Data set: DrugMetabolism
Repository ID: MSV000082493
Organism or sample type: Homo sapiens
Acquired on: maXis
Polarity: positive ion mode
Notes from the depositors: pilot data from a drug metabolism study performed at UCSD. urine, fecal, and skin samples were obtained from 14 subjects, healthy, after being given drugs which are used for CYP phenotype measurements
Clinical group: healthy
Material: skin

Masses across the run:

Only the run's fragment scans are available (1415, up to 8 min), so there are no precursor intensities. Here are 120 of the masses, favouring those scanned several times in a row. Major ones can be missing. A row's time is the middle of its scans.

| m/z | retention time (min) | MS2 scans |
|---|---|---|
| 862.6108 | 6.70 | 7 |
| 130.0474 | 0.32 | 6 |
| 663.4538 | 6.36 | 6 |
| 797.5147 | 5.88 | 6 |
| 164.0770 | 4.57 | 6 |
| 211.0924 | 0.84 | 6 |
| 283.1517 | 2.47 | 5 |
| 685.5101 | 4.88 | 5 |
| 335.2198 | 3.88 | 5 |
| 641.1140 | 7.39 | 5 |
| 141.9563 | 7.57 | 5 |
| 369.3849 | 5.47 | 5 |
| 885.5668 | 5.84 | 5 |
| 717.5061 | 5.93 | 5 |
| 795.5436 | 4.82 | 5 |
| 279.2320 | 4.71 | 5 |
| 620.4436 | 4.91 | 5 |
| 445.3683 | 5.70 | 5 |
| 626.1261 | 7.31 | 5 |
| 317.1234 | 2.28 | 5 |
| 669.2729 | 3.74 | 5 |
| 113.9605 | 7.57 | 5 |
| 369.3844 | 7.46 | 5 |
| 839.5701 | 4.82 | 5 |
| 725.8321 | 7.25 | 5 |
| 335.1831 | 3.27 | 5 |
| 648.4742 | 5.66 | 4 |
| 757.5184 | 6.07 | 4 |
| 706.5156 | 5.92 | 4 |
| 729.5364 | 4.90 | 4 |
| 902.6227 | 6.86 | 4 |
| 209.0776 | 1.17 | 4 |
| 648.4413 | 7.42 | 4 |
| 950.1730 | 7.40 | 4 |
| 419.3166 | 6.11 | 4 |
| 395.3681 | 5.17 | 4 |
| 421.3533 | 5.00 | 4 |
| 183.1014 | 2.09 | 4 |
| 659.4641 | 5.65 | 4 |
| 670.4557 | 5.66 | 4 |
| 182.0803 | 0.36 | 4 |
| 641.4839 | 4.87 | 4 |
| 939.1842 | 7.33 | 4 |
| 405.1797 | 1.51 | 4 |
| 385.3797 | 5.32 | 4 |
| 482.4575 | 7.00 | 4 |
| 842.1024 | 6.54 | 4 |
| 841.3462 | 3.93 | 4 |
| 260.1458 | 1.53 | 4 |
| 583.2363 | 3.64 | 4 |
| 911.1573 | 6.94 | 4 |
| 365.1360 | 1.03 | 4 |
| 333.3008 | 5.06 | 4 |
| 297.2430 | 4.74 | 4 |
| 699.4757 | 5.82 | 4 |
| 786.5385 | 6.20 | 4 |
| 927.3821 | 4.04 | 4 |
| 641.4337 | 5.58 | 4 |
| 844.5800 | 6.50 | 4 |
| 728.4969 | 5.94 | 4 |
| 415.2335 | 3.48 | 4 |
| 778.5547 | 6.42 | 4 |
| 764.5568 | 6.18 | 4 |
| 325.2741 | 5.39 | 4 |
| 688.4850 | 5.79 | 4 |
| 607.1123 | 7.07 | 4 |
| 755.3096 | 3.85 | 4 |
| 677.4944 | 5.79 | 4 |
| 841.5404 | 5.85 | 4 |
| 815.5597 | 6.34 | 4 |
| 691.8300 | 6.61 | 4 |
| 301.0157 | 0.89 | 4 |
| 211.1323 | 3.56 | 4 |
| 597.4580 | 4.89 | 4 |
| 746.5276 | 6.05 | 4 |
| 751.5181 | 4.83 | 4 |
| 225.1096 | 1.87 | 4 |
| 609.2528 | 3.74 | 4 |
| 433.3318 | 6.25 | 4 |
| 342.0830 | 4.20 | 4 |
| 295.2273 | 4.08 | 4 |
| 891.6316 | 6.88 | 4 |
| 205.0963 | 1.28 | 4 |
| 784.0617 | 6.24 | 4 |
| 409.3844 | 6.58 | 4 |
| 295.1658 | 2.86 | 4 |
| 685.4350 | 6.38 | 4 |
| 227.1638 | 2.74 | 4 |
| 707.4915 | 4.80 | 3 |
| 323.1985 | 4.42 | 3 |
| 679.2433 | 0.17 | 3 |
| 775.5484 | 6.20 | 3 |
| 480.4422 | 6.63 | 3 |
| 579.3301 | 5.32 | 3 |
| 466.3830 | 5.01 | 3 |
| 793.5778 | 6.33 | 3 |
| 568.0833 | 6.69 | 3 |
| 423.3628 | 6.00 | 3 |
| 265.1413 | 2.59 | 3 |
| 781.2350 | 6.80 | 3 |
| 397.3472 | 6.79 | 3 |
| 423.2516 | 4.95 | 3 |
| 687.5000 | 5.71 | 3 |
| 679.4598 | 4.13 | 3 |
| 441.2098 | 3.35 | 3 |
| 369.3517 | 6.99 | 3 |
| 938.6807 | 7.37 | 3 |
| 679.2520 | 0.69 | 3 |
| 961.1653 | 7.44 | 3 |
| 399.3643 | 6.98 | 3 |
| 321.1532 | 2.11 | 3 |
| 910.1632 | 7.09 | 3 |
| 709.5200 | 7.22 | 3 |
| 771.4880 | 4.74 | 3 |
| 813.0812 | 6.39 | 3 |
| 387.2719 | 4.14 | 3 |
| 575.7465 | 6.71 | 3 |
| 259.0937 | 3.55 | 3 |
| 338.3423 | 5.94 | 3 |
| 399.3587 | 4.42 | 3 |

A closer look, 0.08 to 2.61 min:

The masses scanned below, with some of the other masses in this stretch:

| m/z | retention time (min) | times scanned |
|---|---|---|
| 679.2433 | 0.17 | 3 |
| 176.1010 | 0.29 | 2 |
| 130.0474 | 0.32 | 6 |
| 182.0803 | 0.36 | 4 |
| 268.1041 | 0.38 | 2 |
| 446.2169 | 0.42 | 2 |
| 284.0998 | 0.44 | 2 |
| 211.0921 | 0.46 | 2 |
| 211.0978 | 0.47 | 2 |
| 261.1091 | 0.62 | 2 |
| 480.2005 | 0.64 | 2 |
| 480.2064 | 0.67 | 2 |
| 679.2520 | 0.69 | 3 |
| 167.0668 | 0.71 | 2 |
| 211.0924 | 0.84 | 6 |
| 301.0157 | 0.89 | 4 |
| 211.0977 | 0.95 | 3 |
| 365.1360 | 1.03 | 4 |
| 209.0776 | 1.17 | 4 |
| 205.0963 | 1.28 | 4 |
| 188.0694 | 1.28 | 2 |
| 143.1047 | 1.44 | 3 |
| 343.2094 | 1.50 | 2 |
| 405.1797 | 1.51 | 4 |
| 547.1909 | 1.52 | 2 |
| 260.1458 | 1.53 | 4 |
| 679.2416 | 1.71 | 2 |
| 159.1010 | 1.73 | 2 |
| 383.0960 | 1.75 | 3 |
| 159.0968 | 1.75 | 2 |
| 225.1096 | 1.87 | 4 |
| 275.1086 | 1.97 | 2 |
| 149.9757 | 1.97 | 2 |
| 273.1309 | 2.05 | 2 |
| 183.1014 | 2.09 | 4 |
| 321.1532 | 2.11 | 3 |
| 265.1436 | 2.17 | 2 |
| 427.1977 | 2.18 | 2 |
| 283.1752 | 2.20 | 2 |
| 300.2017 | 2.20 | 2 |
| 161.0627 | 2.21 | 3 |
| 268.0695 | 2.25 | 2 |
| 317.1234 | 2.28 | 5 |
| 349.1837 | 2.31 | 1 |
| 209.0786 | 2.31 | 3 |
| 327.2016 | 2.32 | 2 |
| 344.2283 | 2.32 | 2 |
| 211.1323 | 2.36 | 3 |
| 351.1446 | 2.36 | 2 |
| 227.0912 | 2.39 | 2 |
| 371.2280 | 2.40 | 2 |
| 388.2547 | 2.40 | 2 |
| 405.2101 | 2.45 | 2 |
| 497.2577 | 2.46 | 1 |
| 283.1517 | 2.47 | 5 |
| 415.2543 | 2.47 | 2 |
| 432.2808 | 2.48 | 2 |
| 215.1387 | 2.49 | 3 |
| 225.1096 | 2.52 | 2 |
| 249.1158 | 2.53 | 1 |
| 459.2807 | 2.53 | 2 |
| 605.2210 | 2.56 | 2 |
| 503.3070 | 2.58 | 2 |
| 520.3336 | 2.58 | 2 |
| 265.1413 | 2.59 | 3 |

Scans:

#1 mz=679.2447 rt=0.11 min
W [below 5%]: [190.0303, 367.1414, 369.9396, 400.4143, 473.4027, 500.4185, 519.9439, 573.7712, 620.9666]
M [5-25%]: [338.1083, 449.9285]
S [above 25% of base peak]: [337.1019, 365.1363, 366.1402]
Formula: undetermined. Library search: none.

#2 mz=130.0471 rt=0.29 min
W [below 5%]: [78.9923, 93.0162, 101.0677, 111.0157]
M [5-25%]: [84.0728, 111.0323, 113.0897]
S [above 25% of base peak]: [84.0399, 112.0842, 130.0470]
The ion is C3H9NNaO3+. This scan alone may not settle the call.
Assigned peaks:
- 84.0399 = C2H7NNaO+ loss of CH2O2
- 130.0470 = C3H9NNaO3+ precursor

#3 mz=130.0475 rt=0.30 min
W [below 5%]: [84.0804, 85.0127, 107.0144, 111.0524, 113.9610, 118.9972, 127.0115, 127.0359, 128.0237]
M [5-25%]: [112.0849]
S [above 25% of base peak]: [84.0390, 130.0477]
The ion is C3H9NNaO3+. This scan alone may not settle the call.

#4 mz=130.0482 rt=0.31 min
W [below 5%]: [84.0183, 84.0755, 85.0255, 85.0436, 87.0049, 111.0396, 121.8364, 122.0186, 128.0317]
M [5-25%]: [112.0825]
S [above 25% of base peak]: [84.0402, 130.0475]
The ion is C3H9NNaO3+. This scan alone may not settle the call.
Assigned peaks:
- 84.0402 = C2H7NNaO+ loss of CH2O2
- 85.0255 = C2H6NaO2+ loss of CH3NO
- 87.0049 = CH4NaO3+ loss of C2H5N
- 130.0475 = C3H9NNaO3+ precursor

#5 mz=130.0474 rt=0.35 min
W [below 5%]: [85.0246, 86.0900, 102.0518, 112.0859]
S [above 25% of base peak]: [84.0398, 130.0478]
The ion is C3H9NNaO3+. This scan alone may not settle the call.

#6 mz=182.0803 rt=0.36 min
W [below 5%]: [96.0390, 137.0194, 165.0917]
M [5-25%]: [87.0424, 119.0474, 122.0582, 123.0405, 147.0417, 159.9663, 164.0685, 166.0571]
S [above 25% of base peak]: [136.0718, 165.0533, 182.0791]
The ion is C9H12NO3+. This scan alone may not settle the call.

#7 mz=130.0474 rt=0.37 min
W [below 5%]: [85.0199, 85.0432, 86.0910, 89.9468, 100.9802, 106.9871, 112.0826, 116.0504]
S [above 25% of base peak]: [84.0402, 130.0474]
The ion is C3H9NNaO3+. This scan alone may not settle the call.
Assigned peaks:
- 84.0402 = C2H7NNaO+ loss of CH2O2
- 130.0474 = C3H9NNaO3+ precursor

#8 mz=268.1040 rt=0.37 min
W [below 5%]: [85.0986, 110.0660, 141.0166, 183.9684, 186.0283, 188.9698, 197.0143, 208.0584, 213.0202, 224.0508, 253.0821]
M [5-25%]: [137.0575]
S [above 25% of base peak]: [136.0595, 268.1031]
Ion formula probably C10H14N5O4+.

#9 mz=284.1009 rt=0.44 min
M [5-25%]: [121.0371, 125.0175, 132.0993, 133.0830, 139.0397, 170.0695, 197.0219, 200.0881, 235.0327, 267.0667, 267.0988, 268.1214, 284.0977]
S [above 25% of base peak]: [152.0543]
Ion C10H14N5O5+, likely [M+H]+ of C10H13N5O5; structure open. This scan alone may not settle the call.
Assigned peaks:
- 139.0397 = C7H7O3+ loss of C3H7N5O2
- 284.0977 = C10H14N5O5+ precursor

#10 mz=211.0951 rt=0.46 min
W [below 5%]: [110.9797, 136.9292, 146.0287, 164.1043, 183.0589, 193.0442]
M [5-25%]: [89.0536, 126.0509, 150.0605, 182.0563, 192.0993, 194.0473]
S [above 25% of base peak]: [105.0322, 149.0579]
Likely 2-(2-Hydroxyethoxy)ethyl benzoate, O=C(OCCOCCO)c1ccccc1 (C11H14O4, [M+H]+). This scan alone may not settle the call.
Structure candidates for C11H14O4 [M+H]+, most likely first:
- 2-(2-Hydroxyethoxy)ethyl benzoate, O=C(OCCOCCO)c1ccccc1, p=0.77
- other, p=0.23
Assigned peaks:
- 105.0322 = C7H5O+ benzoyl
- 149.0579 = C9H9O2+ (piece *CCOC(=O)c1ccccc1)

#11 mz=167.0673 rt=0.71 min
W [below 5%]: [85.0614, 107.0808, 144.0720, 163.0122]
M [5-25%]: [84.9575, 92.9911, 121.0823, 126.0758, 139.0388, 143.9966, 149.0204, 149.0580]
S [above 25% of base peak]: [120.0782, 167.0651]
Tentative formulas, best first: C7H12NaO3+, score 0.09. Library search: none.

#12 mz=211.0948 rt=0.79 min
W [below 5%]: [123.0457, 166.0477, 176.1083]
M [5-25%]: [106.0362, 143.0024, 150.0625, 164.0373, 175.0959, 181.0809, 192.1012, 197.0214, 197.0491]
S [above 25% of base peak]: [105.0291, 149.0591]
Likely 2-(2-Hydroxyethoxy)ethyl benzoate, O=C(OCCOCCO)c1ccccc1 (C11H14O4, [M+H]+). This scan alone may not settle the call.
Structure candidates for C11H14O4 [M+H]+, most likely first:
- 2-(2-Hydroxyethoxy)ethyl benzoate, O=C(OCCOCCO)c1ccccc1, p=0.76
- other, p=0.24
Assigned peaks:
- 149.0591 = C9H9O2+ (piece *CCOC(=O)c1ccccc1)

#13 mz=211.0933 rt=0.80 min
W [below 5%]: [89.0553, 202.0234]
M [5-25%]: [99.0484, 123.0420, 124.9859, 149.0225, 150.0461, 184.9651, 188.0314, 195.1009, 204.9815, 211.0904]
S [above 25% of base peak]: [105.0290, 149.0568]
Ion formula probably C9H16NaO4+. This scan alone may not settle the call.
Assigned peaks:
- 105.0290 = C5H6NaO+ loss of C4H10O3
- 149.0568 = C7H10NaO2+ loss of C2H6O2

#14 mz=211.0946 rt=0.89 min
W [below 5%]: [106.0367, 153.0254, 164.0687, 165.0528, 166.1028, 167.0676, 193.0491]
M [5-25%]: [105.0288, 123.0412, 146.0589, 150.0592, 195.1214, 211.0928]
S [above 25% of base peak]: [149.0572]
The ion is C11H15O4+. This scan alone may not settle the call. Much of the strong signal is not assigned to this ion.

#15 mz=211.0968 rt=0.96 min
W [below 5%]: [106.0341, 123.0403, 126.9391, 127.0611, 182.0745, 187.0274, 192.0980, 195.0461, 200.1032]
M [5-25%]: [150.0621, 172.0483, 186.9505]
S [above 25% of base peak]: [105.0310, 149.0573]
The ion is C11H15O4+. This scan alone may not settle the call. Much of the strong signal is not assigned to this ion.

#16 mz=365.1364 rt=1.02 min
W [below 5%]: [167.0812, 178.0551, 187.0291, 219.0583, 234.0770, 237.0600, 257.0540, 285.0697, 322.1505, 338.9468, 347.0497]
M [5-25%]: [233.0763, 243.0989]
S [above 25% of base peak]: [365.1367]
The ion is C20H22NaO5+. Another ion of the same compound would help confirm this.

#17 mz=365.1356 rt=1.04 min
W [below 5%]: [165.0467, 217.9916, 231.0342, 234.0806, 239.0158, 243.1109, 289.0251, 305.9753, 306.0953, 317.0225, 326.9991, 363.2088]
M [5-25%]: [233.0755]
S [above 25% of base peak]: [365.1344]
Ion formula probably C20H22NaO5+. Another ion of the same compound would help confirm this.

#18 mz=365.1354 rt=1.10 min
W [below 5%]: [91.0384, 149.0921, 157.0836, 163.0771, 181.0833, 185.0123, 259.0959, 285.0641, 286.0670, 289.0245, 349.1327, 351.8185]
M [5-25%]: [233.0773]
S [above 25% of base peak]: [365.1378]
Tentatively Di(propylene glycol) dibenzoate, CC(COCC(C)OC(=O)c1ccccc1)OC(=O)c1ccccc1 (C20H22O5, [M+Na]+). Another ion of the same compound would help confirm this.
Assigned peaks:
- 91.0384 = C3H7O3+
- 149.0921 = C8H14NaO+
- 259.0959 = C15H15O4+ loss of C5H7NaO
- 365.1378 = C20H22NaO5+ precursor

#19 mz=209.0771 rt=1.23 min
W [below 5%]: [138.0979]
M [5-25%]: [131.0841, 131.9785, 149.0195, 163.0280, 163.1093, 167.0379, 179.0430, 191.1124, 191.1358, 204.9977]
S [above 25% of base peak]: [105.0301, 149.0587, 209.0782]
Ion formula probably C9H14NaO4+. This scan alone may not settle the call.
Assigned peaks:
- 105.0301 = C5H6NaO+ loss of C4H8O3
- 149.0195 = C6H6NaO3+ loss of C3H8O
- 149.0587 = C9H9O2+
- 209.0782 = C9H14NaO4+ precursor

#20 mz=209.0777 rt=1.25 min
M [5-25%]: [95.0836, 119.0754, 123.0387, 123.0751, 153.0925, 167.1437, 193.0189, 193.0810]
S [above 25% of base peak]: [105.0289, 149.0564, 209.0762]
Ion formula probably C9H14NaO4+.
Assigned peaks:
- 105.0289 = C5H6NaO+ loss of C4H8O3
- 149.0564 = C7H10NaO2+ loss of C2H4O2
- 209.0762 = C9H14NaO4+ precursor

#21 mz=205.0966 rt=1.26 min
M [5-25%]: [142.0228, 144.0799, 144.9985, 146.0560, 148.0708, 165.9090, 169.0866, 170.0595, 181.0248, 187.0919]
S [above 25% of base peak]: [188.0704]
Ion C11H13N2O2+, likely [M+H]+ of C11H12N2O2; structure open.
Structure candidates for C11H12N2O2 [M+H]+, most likely first:
- 2-(1H-indol-3-ylmethylamino)acetic acid, O=C(O)CNCc1c[nH]c2ccccc12, p=0.20
- other, p=0.80
Assigned peaks:
- 144.0799 = C10H10N+ loss of CH3NO2
- 170.0595 = C11H8NO+ loss of H2O + NH3
- 188.0704 = C11H10NO2+ loss of NH3

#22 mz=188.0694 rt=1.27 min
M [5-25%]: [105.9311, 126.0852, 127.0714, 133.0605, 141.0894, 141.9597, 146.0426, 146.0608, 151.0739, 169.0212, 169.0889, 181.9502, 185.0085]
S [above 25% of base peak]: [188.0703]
Elutes with scan 21, and the two masses fit one molecule, C11H12N2O2, as [M+H]+ there and [M+H-NH3]+ here. The ion is then C11H10NO2+.

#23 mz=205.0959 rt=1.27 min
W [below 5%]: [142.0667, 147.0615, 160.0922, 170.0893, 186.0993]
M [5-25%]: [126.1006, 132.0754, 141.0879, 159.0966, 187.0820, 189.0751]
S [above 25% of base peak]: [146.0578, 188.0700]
Likely Tryptophan, NC(Cc1c[nH]c2ccccc12)C(=O)O (C11H12N2O2, [M+H]+). This scan alone may not settle the call.
Structure candidates for C11H12N2O2 [M+H]+, most likely first:
- Tryptophan, NC(Cc1c[nH]c2ccccc12)C(=O)O, p=0.72
- other, p=0.28
Assigned peaks:
- 146.0578 = C9H8NO+ loss of C2H5NO
- 188.0700 = C11H10NO2+ loss of NH3

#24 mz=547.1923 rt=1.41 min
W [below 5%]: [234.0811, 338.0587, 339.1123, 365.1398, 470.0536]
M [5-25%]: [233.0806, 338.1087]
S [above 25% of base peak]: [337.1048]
Tentative formulas, best first: C26H31N2O11+, score 0.08. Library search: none.

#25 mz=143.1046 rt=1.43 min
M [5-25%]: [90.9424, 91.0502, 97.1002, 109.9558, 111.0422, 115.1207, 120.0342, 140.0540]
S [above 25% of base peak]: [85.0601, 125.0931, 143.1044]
Ion formula probably C6H16NaO2+. Another ion of the same compound would help confirm this.

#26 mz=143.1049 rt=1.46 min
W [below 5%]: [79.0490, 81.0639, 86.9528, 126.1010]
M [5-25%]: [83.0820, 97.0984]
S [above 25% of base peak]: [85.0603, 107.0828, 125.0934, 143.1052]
The ion is C8H15O2+. This scan alone may not settle the call.

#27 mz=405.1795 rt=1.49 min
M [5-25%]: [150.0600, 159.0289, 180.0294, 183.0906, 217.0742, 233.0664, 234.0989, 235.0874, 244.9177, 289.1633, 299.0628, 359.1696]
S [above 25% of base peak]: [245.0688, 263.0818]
Ion formula probably C24H25N2O4+. This scan alone may not settle the call.
Assigned peaks:
- 180.0294 = C8H6NO4+
- 183.0906 = C12H11N2+
- 217.0742 = C15H9N2+ loss of C9H16O4
- 235.0874 = C15H11N2O+ loss of C9H14O3
- 245.0688 = C16H9N2O+ loss of C8H16O3

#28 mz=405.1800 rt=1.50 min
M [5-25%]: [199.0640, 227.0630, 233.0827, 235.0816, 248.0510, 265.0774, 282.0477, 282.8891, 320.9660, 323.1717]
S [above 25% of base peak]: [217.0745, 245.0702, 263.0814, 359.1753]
Ion formula probably C24H25N2O4+. This scan alone may not settle the call.
Assigned peaks:
- 217.0745 = C15H9N2+ loss of C9H16O4
- 245.0702 = C16H9N2O+ loss of C8H16O3
- 263.0814 = C16H11N2O2+ loss of C8H14O2
- 323.1717 = C20H23N2O2+ loss of C4H2O2
- 359.1753 = C23H23N2O2+ loss of CH2O2

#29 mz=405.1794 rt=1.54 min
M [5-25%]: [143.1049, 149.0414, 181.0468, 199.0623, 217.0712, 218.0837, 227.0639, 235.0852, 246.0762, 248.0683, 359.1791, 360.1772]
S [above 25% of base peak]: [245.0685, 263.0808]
Ion formula probably C24H25N2O4+. This scan alone may not settle the call.
Assigned peaks:
- 143.1049 = C8H15O2+
- 181.0468 = C9H9O4+
- 235.0852 = C15H11N2O+ loss of C9H14O3
- 245.0685 = C16H9N2O+ loss of C8H16O3
- 246.0762 = C13H12NO4+ loss of C11H13N
- 248.0683 = C16H10NO2+ loss of C8H15NO2
- 263.0808 = C16H11N2O2+ loss of C8H14O2

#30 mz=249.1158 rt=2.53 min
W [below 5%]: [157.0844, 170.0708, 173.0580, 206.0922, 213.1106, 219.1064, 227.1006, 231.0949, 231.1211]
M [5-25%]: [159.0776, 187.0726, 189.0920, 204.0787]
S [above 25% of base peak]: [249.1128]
Formula: undetermined. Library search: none.

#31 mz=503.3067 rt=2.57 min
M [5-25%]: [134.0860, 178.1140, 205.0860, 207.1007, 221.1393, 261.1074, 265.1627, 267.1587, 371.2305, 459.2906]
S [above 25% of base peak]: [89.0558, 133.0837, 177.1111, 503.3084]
The ion is C22H47O12+. Class: Organooxygen compounds.
Assigned peaks:
- 133.0837 = C6H13O3+
- 177.1111 = C8H17O4+
- 205.0860 = C12H13O3+
- 207.1007 = C12H15O3+
- 221.1393 = C10H21O5+
- 265.1627 = C12H25O6+
- 267.1587 = C15H23O4+
- 503.3084 = C22H47O12+ precursor

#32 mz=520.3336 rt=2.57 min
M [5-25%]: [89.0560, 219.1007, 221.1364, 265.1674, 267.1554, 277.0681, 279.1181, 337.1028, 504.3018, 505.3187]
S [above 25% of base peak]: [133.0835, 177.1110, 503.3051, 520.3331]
Likely undecaethylene glycol, OCCOCCOCCOCCOCCOCCOCCOCCOCCOCCOCCO (C22H46O12, [M+NH4]+).
Structure candidates for C22H46O12 [M+NH4]+, most likely first:
- undecaethylene glycol, OCCOCCOCCOCCOCCOCCOCCOCCOCCOCCOCCO, p=0.83
- other, p=0.17
Assigned peaks:
- 177.1110 = C8H17O4+ (piece *CCOCCOCCOCCO)
- 219.1007 = C13H15O3+
- 221.1364 = C10H21O5+ (piece *CCOCCOCCOCCOCCO)
- 267.1554 = C15H23O4+
- 503.3051 = C22H47O12+ loss of NH3
- 504.3018 = C21H46NO12+ loss of CH4
- 520.3331 = C22H50NO12+ precursor

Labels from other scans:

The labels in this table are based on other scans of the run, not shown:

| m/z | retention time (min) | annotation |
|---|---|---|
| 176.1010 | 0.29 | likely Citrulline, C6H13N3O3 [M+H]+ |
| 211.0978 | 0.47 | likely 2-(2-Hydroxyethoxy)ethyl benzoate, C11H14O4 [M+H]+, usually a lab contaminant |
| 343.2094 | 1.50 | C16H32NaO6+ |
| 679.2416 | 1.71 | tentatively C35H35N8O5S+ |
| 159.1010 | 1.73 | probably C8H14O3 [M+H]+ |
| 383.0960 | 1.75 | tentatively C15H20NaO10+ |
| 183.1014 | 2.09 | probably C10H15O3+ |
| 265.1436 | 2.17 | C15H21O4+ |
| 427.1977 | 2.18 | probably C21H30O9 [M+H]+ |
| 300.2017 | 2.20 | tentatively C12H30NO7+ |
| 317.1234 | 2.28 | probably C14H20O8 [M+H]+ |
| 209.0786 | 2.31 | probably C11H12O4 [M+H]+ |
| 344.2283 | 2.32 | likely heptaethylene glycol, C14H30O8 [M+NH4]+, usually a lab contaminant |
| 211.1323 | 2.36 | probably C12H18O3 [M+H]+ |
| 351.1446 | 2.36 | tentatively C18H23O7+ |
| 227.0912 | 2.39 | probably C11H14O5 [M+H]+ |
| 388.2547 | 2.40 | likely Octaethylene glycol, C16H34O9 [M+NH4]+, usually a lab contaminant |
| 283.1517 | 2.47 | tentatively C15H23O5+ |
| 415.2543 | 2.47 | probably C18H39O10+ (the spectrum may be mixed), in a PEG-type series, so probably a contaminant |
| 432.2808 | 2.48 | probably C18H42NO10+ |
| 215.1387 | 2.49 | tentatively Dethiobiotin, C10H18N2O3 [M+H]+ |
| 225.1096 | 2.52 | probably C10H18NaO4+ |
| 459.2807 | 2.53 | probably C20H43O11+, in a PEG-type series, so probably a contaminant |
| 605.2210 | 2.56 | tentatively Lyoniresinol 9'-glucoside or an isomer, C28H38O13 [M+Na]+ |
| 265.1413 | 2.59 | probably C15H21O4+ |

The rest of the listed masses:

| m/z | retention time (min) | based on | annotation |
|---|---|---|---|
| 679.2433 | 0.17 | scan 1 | not assigned |
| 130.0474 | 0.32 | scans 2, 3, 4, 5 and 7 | probably C3H9NNaO3+ |
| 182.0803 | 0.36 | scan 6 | probably C9H12NO3+ |
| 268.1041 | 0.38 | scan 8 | tentatively C10H14N5O4+ |
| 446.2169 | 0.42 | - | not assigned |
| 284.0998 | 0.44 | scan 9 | probably C10H13N5O5 [M+H]+ |
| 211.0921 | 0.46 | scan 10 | likely 2-(2-Hydroxyethoxy)ethyl benzoate, C11H14O4 [M+H]+, usually a lab contaminant |
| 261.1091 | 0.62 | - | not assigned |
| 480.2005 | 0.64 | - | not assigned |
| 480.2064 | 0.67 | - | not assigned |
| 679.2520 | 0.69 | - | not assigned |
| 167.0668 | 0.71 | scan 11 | not assigned |
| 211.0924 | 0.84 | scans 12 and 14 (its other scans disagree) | likely 2-(2-Hydroxyethoxy)ethyl benzoate, C11H14O4 [M+H]+, usually a lab contaminant |
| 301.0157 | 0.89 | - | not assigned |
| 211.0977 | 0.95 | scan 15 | probably C11H15O4+ (the spectrum may be mixed) |
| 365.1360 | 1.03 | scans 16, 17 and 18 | tentatively Di(propylene glycol) dibenzoate, C20H22O5 [M+Na]+, usually a lab contaminant |
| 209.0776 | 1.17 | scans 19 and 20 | tentatively C9H14NaO4+ |
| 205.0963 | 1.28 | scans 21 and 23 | likely Tryptophan, C11H12N2O2 [M+H]+ |
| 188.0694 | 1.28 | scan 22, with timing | probably [M+H-NH3]+ of the molecule that gives 205.0963 (likely Tryptophan) |
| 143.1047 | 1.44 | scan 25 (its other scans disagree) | tentatively C6H16NaO2+ |
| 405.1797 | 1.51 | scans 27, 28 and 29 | tentatively C24H25N2O4+ |
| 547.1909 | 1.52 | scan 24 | not assigned |
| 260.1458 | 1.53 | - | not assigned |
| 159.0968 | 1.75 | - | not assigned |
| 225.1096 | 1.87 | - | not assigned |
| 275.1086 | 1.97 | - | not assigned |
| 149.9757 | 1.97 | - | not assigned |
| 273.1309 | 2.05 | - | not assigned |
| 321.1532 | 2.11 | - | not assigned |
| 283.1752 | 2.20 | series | probably a PEG-type polymer or detergent, in a series with steps of C2H4O |
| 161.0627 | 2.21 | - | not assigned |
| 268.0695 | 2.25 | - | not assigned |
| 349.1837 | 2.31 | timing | probably [M+Na]+ of the molecule that gives 344.2283 (likely heptaethylene glycol), usually a lab contaminant |
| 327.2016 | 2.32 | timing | probably [M+H]+ of the molecule that gives 344.2283 (likely heptaethylene glycol), usually a lab contaminant |
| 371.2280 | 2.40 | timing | probably [M+H]+ of the molecule that gives 388.2547 (likely Octaethylene glycol), usually a lab contaminant |
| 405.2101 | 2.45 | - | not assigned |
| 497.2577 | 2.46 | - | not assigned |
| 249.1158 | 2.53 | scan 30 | not assigned |
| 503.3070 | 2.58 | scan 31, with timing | probably [M+H]+ of the molecule that gives 520.3336 (likely undecaethylene glycol), usually a lab contaminant |
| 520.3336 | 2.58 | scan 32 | likely undecaethylene glycol, C22H46O12 [M+NH4]+, usually a lab contaminant |

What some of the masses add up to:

- At 1.28 min, 2 masses probably come from one molecule, likely Tryptophan (C11H12N2O2): 205.0963 [M+H]+ and 188.0694 [M+H-NH3]+.
- At 2.32 min, 3 masses probably come from one molecule, likely heptaethylene glycol (C14H30O8), usually a lab contaminant: 344.2283 [M+NH4]+, 327.2016 [M+H]+ and 349.1837 [M+Na]+.
- At 2.40 min, 2 masses probably come from one molecule, likely Octaethylene glycol (C16H34O9), usually a lab contaminant: 388.2547 [M+NH4]+ and 371.2280 [M+H]+.
- At 2.58 min, 2 masses probably come from one molecule, likely undecaethylene glycol (C22H46O12), usually a lab contaminant: 520.3336 [M+NH4]+ and 503.3070 [M+H]+.